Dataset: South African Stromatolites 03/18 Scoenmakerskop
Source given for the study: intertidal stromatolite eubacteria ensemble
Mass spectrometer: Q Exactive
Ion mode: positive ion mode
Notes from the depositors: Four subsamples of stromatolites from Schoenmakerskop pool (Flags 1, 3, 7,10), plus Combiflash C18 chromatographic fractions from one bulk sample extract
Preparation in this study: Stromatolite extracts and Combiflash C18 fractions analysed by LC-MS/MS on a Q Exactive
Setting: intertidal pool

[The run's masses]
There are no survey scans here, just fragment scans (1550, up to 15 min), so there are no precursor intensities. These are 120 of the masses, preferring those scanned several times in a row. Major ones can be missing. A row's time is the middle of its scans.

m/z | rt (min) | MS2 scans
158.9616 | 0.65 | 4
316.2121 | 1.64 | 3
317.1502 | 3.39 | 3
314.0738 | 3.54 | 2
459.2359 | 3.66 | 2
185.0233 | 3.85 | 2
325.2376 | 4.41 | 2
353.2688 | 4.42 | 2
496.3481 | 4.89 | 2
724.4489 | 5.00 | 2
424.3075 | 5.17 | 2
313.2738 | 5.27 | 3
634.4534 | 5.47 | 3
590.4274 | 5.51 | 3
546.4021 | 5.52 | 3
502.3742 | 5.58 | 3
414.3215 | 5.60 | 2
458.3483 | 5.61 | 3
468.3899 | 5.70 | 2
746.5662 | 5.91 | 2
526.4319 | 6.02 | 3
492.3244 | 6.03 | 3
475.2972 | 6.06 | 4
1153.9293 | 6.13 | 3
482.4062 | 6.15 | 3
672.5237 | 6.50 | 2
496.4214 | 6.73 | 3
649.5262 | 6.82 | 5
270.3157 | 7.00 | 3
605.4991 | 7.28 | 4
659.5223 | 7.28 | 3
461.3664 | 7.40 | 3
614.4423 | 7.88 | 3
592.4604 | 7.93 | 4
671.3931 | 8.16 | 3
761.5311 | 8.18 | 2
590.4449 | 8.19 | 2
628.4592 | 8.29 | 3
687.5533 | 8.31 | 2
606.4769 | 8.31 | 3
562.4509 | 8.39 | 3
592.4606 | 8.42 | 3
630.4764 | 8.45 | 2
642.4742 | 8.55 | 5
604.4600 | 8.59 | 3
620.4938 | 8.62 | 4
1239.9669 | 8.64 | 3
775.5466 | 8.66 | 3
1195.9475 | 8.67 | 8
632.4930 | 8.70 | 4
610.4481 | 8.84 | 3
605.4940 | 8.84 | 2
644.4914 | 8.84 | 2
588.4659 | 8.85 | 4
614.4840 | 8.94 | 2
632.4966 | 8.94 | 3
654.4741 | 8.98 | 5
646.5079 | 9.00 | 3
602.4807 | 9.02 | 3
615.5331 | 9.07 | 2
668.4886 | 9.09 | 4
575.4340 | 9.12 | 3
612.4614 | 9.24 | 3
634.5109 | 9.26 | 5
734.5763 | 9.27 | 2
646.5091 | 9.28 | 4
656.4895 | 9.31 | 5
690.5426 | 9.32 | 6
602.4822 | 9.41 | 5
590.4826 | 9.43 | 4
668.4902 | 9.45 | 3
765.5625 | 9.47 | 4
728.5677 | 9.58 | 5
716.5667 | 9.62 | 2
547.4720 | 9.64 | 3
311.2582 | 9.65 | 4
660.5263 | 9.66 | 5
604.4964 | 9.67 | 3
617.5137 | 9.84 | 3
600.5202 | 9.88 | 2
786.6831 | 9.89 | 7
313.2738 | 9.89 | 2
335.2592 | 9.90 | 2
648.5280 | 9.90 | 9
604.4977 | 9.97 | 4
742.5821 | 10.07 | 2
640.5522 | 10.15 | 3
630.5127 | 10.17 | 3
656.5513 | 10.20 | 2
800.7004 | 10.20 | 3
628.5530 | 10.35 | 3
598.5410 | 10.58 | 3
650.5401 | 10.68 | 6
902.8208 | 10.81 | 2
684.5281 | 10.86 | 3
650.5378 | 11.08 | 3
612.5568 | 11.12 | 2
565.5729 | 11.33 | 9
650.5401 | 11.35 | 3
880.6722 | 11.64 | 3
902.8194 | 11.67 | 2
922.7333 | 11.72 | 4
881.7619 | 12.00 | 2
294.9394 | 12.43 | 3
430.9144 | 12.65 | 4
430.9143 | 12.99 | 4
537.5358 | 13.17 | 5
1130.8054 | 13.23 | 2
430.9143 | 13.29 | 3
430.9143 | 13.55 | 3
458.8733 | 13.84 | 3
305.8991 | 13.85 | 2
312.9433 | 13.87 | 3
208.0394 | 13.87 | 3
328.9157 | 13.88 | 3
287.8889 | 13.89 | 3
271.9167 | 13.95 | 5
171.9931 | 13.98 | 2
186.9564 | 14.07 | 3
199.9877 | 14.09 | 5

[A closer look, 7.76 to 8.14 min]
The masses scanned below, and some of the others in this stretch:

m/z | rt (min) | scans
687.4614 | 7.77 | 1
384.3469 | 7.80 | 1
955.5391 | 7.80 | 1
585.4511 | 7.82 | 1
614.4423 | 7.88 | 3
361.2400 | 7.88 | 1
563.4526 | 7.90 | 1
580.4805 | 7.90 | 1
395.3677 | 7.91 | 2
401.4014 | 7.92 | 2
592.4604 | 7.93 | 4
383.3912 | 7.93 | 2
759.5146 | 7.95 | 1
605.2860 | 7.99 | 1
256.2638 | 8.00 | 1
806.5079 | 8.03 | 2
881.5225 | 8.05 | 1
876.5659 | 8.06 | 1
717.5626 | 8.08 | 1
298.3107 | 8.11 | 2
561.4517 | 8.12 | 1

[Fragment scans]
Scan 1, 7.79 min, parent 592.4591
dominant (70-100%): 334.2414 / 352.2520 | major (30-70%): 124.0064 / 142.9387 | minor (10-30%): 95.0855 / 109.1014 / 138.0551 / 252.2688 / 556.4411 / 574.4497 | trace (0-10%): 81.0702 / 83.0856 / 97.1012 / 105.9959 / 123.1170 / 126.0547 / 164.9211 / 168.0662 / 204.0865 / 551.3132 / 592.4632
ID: Ion C32H66NO6S+, likely [M+H]+ of C32H65NO6S; structure open. Class: Fatty Acyls.
Possible structures for C32H65NO6S [M+H]+ (probability): CC(C)CCCCCCCCCCCC(O)C(CS(=O)(=O)O)NC(=O)C(O)CCCCCCCCCCC(C)C, p=0.23 | CCCCCCCCCCCCCCC(O)C(CS(=O)(=O)O)NC(=O)C(O)CCCCCCCCCCCCC, p=0.03 | something else, p=0.74
Assigned peaks: 81.0702: C6H9+ | 83.0856: C6H11+ | 95.0855: C7H11+ | 97.1012: C7H13+ | 105.9959: C2H4NO2S+ | 109.1014: C8H13+ | 124.0064: C2H6NO3S+ | 126.0547: C6H8NO2+ | 138.0551: C7H8NO2+ | 168.0662: C8H10NO3+ | 204.0865: C8H14NO5+ | 252.2688: C17H34N+ | 334.2414: C17H36NO3S+ | 352.2520: C17H38NO4S+ | 556.4411: C32H62NO4S+ (loss of 2 H2O) | 574.4497: C32H64NO5S+ (loss of H2O) | 592.4632: C32H66NO6S+ precursor

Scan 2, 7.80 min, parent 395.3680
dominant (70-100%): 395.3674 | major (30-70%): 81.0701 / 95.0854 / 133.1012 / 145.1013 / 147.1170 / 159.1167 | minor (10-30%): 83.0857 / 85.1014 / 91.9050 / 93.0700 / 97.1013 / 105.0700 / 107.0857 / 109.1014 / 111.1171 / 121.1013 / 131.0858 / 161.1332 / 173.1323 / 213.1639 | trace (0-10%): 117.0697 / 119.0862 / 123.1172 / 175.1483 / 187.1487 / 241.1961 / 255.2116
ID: Ion C29H47+, likely [M+H-2H2O]+ of C29H50O2; structure open.
Assigned peaks: 81.0701: C6H9+ | 83.0857: C6H11+ | 85.1014: C6H13+ | 93.0700: C7H9+ | 95.0854: C7H11+ | 97.1013: C7H13+ | 105.0700: C8H9+ | 107.0857: C8H11+ | 109.1014: C8H13+ | 111.1171: C8H15+ | 117.0697: C9H9+ | 119.0862: C9H11+ | 131.0858: C10H11+ | 133.1012: C10H13+ | 145.1013: C11H13+ | 147.1170: C11H15+ | 159.1167: C12H15+ | 161.1332: C12H17+ | 173.1323: C13H17+ | 175.1483: C13H19+ | 187.1487: C14H19+ | 213.1639: C16H21+ (loss of C13H26) | 241.1961: C18H25+ (loss of C11H22) | 255.2116: C19H27+ (loss of C10H20) | 395.3674: C29H47+ precursor

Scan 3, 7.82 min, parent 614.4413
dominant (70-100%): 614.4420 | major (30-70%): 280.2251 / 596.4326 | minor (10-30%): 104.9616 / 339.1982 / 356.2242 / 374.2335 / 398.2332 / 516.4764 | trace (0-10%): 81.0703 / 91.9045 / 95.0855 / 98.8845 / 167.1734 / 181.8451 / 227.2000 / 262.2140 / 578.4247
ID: Appears at about the same time as scan 1, and the two masses fit one molecule, C32H65NO6S, as [M+H]+ there and [M+Na]+ here. The ion is then C32H65NNaO6S+.
Possible structures for C32H65NO6S [M+Na]+ (probability): CC(C)CCCCCCCCCCCC(O)C(CS(=O)(=O)O)NC(=O)C(O)CCCCCCCCCCC(C)C, p=0.19 | something else, p=0.81
Assigned peaks: 81.0703: C6H9+ | 95.0855: C7H11+ | 104.9616: H2NaO3S+ | 227.2000: C14H27O2+ | 262.2140: C15H29NNaO+ | 280.2251: C15H31NNaO2+ | 356.2242: C17H35NNaO3S+ | 374.2335: C17H37NNaO4S+ | 398.2332: C19H37NNaO4S+ | 516.4764: C32H63NNaO2+ (loss of H2O4S) | 596.4326: C32H63NNaO5S+ (loss of H2O) | 614.4420: C32H65NNaO6S+ precursor

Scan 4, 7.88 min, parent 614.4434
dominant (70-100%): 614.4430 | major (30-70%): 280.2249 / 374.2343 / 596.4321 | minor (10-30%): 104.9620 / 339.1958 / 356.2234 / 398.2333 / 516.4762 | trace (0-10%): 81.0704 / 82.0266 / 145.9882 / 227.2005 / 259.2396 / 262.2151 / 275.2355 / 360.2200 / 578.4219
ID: Appears at about the same time as scan 1, and together they fit one molecule, C32H65NO6S, as [M+H]+ there and [M+Na]+ here. So this ion is probably C32H65NNaO6S+.
Possible structures for C32H65NO6S [M+Na]+ (probability): CC(C)CCCCCCCCCCCC(O)C(CS(=O)(=O)O)NC(=O)C(O)CCCCCCCCCCC(C)C, p=0.19 | something else, p=0.81
Assigned peaks: 81.0704: C6H9+ | 82.0266: C2H5NNaO+ | 104.9620: H2NaO3S+ | 145.9882: C2H5NNaO3S+ | 227.2005: C14H27O2+ | 262.2151: C15H29NNaO+ | 275.2355: C17H32NaO+ | 280.2249: C15H31NNaO2+ | 339.1958: C17H32NaO3S+ | 356.2234: C17H35NNaO3S+ | 360.2200: C18H34NO4S+ | 374.2343: C17H37NNaO4S+ | 398.2333: C19H37NNaO4S+ | 516.4762: C32H63NNaO2+ (loss of H2O4S) | 596.4321: C32H63NNaO5S+ (loss of H2O) | 614.4430: C32H65NNaO6S+ precursor

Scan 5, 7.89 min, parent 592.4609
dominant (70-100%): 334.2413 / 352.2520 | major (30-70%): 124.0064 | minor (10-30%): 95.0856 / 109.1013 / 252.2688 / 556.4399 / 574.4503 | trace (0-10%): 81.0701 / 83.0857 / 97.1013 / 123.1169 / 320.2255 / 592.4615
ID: Ion C32H66NO6S+, likely [M+H]+ of C32H65NO6S; structure open.
Possible structures for C32H65NO6S [M+H]+ (probability): CC(C)CCCCCCCCCCCC(O)C(CS(=O)(=O)O)NC(=O)C(O)CCCCCCCCCCC(C)C, p=0.23 | CCCCCCCCCCCCCCC(O)C(CS(=O)(=O)O)NC(=O)C(O)CCCCCCCCCCCCC, p=0.03 | something else, p=0.74
Assigned peaks: 81.0701: C6H9+ | 83.0857: C6H11+ | 95.0856: C7H11+ | 97.1013: C7H13+ | 109.1013: C8H13+ | 124.0064: C2H6NO3S+ | 252.2688: C17H34N+ | 320.2255: C16H34NO3S+ | 334.2413: C17H36NO3S+ | 352.2520: C17H38NO4S+ | 556.4399: C32H62NO4S+ (loss of 2 H2O) | 574.4503: C32H64NO5S+ (loss of H2O) | 592.4615: C32H66NO6S+ precursor

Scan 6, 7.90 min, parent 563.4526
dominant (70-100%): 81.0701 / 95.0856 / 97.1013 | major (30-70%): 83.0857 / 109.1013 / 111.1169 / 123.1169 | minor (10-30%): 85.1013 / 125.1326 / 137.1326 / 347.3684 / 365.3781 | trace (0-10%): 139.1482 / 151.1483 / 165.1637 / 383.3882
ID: Ion C31H63O8+, likely [M+H]+ of C31H62O8; structure open.
Possible structures for C31H62O8 [M+H]+ (probability): CC(O)CCCCCCCCCCCCCCCCCCCCC(O)CCOC1OC(CO)C(O)C(O)C1O (in silico), p=0.12 | something else, p=0.88
Assigned peaks: 81.0701: C6H9+ | 83.0857: C6H11+ | 85.1013: C6H13+ | 95.0856: C7H11+ | 97.1013: C7H13+ | 109.1013: C8H13+ | 111.1169: C8H15+ | 125.1326: C9H17+ | 137.1326: C10H17+ | 139.1482: C10H19+ | 151.1483: C11H19+ | 165.1637: C12H21+ | 365.3781: C25H49O+ (loss of C6H14O7) | 383.3882: C25H51O2+ (loss of C6H12O6)

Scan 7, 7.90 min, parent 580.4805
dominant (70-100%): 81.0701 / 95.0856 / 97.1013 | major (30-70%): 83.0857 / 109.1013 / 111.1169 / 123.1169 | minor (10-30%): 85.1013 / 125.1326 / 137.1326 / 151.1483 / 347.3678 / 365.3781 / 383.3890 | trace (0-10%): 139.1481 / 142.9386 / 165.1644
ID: Elutes with scan 6, and together they fit one molecule, C31H62O8, as [M+H]+ there and [M+NH4]+ here. The ion is then C31H66NO8+.
Possible structures for C31H62O8 [M+NH4]+ (probability): CC(O)CCCCCCCCCCCCCCCCCCCCC(O)CCOC1OC(CO)C(O)C(O)C1O (in silico), p=0.12 | something else, p=0.88
Assigned peaks: 81.0701: C6H9+ | 83.0857: C6H11+ | 85.1013: C6H13+ | 95.0856: C7H11+ | 97.1013: C7H13+ | 109.1013: C8H13+ | 111.1169: C8H15+ | 125.1326: C9H17+ | 137.1326: C10H17+ | 139.1481: C10H19+ | 151.1483: C11H19+ | 165.1644: C12H21+ | 383.3890: C25H51O2+ (loss of C6H15NO6)

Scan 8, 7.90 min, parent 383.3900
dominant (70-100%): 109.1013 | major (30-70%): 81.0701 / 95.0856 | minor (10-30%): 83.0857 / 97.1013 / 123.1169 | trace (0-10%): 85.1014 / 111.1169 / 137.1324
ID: Ion C25H51O2+, likely [M+H]+ of C25H50O2; structure open.
Assigned peaks: 81.0701: C6H9+ | 83.0857: C6H11+ | 85.1014: C6H13+ | 95.0856: C7H11+ | 97.1013: C7H13+ | 109.1013: C8H13+ | 111.1169: C8H15+ | 137.1324: C10H17+

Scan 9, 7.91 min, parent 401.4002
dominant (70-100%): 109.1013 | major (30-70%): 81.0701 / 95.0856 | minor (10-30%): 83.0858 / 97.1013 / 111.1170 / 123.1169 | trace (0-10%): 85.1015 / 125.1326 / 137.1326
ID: Ion C25H53O3+, likely [M+H]+ of C25H52O3; structure open.
Assigned peaks: 81.0701: C6H9+ | 83.0858: C6H11+ | 85.1015: C6H13+ | 95.0856: C7H11+ | 97.1013: C7H13+ | 109.1013: C8H13+ | 111.1170: C8H15+ | 125.1326: C9H17+ | 137.1326: C10H17+

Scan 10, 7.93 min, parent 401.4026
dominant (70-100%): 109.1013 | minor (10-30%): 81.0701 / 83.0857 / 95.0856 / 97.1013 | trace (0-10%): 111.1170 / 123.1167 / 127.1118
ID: By mass alone: 111.1170 C8H15+, 109.1013 C8H13+, 97.1013 C7H13+, 95.0856 C7H11+, 83.0857 C6H11+, 81.0701 C6H9+. Formula: undetermined. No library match.

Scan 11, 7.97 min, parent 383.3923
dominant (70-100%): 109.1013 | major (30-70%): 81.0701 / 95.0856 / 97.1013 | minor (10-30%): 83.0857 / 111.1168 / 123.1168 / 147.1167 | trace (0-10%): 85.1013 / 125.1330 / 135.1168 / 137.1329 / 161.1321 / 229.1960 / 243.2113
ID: Elutes with scan 9, and the two masses fit one molecule, C25H52O3, as [M+H]+ there and [M+H-H2O]+ here. Without that clue: By mass alone: 161.1321 C12H17+, 147.1167 C11H15+, 137.1329 C10H17+, 111.1168 C8H15+, 109.1013 C8H13+, 97.1013 C7H13+, 95.0856 C7H11+, 85.1013 C6H13+, 83.0857 C6H11+, 81.0701 C6H9+. Formula: undetermined. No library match.

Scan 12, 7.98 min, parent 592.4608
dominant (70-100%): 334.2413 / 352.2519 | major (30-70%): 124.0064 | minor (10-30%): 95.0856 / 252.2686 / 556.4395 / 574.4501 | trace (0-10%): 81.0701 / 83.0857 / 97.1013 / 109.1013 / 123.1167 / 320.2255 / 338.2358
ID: Ion C32H66NO6S+, likely [M+H]+ of C32H65NO6S; structure open.
Possible structures for C32H65NO6S [M+H]+ (probability): CC(C)CCCCCCCCCCCC(O)C(CS(=O)(=O)O)NC(=O)C(O)CCCCCCCCCCC(C)C, p=0.23 | CCCCCCCCCCCCCCC(O)C(CS(=O)(=O)O)NC(=O)C(O)CCCCCCCCCCCCC, p=0.03 | something else, p=0.74
Assigned peaks: 81.0701: C6H9+ | 83.0857: C6H11+ | 95.0856: C7H11+ | 97.1013: C7H13+ | 109.1013: C8H13+ | 124.0064: C2H6NO3S+ | 252.2686: C17H34N+ | 320.2255: C16H34NO3S+ | 334.2413: C17H36NO3S+ | 338.2358: C16H36NO4S+ | 352.2519: C17H38NO4S+ | 556.4395: C32H62NO4S+ (loss of 2 H2O) | 574.4501: C32H64NO5S+ (loss of H2O)

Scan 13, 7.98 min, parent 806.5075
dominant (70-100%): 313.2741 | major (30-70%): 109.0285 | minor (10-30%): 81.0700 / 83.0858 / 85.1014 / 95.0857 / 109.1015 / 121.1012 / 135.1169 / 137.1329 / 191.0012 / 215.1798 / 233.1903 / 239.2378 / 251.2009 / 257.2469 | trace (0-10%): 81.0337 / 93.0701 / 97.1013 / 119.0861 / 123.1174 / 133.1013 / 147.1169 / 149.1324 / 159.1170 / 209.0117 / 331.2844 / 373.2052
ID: By mass alone: 159.1170 C12H15+, 149.1324 C11H17+, 147.1169 C11H15+, 137.1329 C10H17+, 135.1169 C10H15+, 133.1013 C10H13+, 109.1015 C8H13+, 109.0285 C6H5O2+, 97.1013 C7H13+, 95.0857 C7H11+, 93.0701 C7H9+, 85.1014 C6H13+, 83.0858 C6H11+, 81.0700 C6H9+, 81.0337 C5H5O+. Formula: undetermined. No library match.

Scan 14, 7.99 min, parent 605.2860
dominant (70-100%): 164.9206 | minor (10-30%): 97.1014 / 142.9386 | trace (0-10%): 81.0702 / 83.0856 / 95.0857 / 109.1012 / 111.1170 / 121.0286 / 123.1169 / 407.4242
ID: By mass alone: 111.1170 C8H15+, 109.1012 C8H13+, 97.1014 C7H13+, 95.0857 C7H11+, 83.0856 C6H11+, 81.0702 C6H9+. Formula: undetermined. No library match.

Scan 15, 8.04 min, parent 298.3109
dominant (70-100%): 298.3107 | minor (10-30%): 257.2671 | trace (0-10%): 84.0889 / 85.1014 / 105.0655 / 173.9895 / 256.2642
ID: Ion C19H40NO+, likely [M+H]+ of C19H39NO; structure open.

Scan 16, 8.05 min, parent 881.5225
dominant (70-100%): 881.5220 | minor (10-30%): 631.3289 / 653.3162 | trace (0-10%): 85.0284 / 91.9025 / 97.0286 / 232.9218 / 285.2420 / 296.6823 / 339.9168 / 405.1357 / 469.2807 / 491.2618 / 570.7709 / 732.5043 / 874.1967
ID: By mass alone: 97.0286 C5H5O2+, 85.0284 C4H5O2+. Formula: undetermined. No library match.

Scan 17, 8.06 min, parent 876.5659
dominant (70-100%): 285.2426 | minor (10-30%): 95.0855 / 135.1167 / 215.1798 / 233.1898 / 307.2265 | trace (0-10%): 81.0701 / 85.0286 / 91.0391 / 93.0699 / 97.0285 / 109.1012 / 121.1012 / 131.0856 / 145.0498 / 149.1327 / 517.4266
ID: Level 3: DGDG 14:0_16:3 | C45H78O15 | [M+NH4]+.
Assigned peaks: 81.0701: C6H9+ | 85.0286: C4H5O2+ | 91.0391: C3H7O3+ | 93.0699: C7H9+ | 95.0855: C7H11+ | 97.0285: C5H5O2+ | 109.1012: C8H13+ | 131.0856: C10H11+ | 135.1167: C10H15+ | 145.0498: C6H9O4+ | 149.1327: C11H17+ | 215.1798: C16H23+ | 233.1898: C16H25O+ | 285.2426: C17H33O3+ | 307.2265: C19H31O3+ | 517.4266: C33H57O4+

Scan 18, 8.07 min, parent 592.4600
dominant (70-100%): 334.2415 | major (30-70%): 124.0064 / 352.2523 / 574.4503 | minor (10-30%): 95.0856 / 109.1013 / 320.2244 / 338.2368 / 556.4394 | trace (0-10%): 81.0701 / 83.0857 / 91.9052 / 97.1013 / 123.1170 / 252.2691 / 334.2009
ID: Ion C32H66NO6S+, likely [M+H]+ of C32H65NO6S; structure open. Class: Fatty Acyls.
Possible structures for C32H65NO6S [M+H]+ (probability): CC(C)CCCCCCCCCCCC(O)C(CS(=O)(=O)O)NC(=O)C(O)CCCCCCCCCCC(C)C, p=0.23 | CCCCCCCCCCCCCCC(O)C(CS(=O)(=O)O)NC(=O)C(O)CCCCCCCCCCCCC, p=0.03 | something else, p=0.74
Assigned peaks: 81.0701: C6H9+ | 83.0857: C6H11+ | 95.0856: C7H11+ | 97.1013: C7H13+ | 109.1013: C8H13+ | 124.0064: C2H6NO3S+ | 252.2691: C17H34N+ | 334.2415: C17H36NO3S+ | 338.2368: C16H36NO4S+ | 352.2523: C17H38NO4S+ | 556.4394: C32H62NO4S+ (loss of 2 H2O) | 574.4503: C32H64NO5S+ (loss of H2O)

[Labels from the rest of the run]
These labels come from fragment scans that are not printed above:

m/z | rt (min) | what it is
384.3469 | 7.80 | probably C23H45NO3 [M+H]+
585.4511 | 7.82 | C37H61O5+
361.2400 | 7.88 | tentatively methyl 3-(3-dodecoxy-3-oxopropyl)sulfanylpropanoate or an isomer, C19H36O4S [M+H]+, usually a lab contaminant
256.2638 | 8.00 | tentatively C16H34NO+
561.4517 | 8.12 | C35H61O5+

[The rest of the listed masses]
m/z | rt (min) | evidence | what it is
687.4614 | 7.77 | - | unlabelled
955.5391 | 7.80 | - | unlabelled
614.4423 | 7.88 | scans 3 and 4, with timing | probably [M+Na]+ of the molecule that gives 592.4604 (C32H65NO6S)
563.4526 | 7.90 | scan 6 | probably C31H62O8 [M+H]+
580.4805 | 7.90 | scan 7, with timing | probably [M+NH4]+ of the molecule that gives 563.4526 (C31H62O8)
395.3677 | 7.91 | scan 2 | probably C29H50O2 [M+H-2H2O]+
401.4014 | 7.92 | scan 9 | probably C25H52O3 [M+H]+
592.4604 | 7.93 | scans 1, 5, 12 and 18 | probably C32H65NO6S [M+H]+
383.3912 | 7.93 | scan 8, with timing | probably [M+H-H2O]+ of the molecule that gives 401.4014 (C25H52O3)
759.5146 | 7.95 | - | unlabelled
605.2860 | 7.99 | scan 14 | unlabelled
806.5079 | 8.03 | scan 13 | unlabelled
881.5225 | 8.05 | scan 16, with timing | probably [M+Na]+ of the molecule that gives 876.5659 (DGDG 14:0_16:3)
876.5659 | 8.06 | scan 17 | DGDG 14:0_16:3, C45H78O15 [M+NH4]+
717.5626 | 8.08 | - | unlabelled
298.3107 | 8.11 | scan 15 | probably C19H39NO [M+H]+

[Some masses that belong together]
- At 7.90 min, 2 masses probably come from one molecule, C31H62O8: 563.4526 [M+H]+ and 580.4805 [M+NH4]+.
- At 7.92 min, 2 masses probably come from one molecule, C25H52O3: 401.4014 [M+H]+ and 383.3912 [M+H-H2O]+.
- At 7.93 min, 2 masses probably come from one molecule, C32H65NO6S: 592.4604 [M+H]+ and 614.4423 [M+Na]+.
- At 8.06 min, 2 masses probably come from one molecule, DGDG 14:0_16:3 (C45H78O15): 876.5659 [M+NH4]+ and 881.5225 [M+Na]+.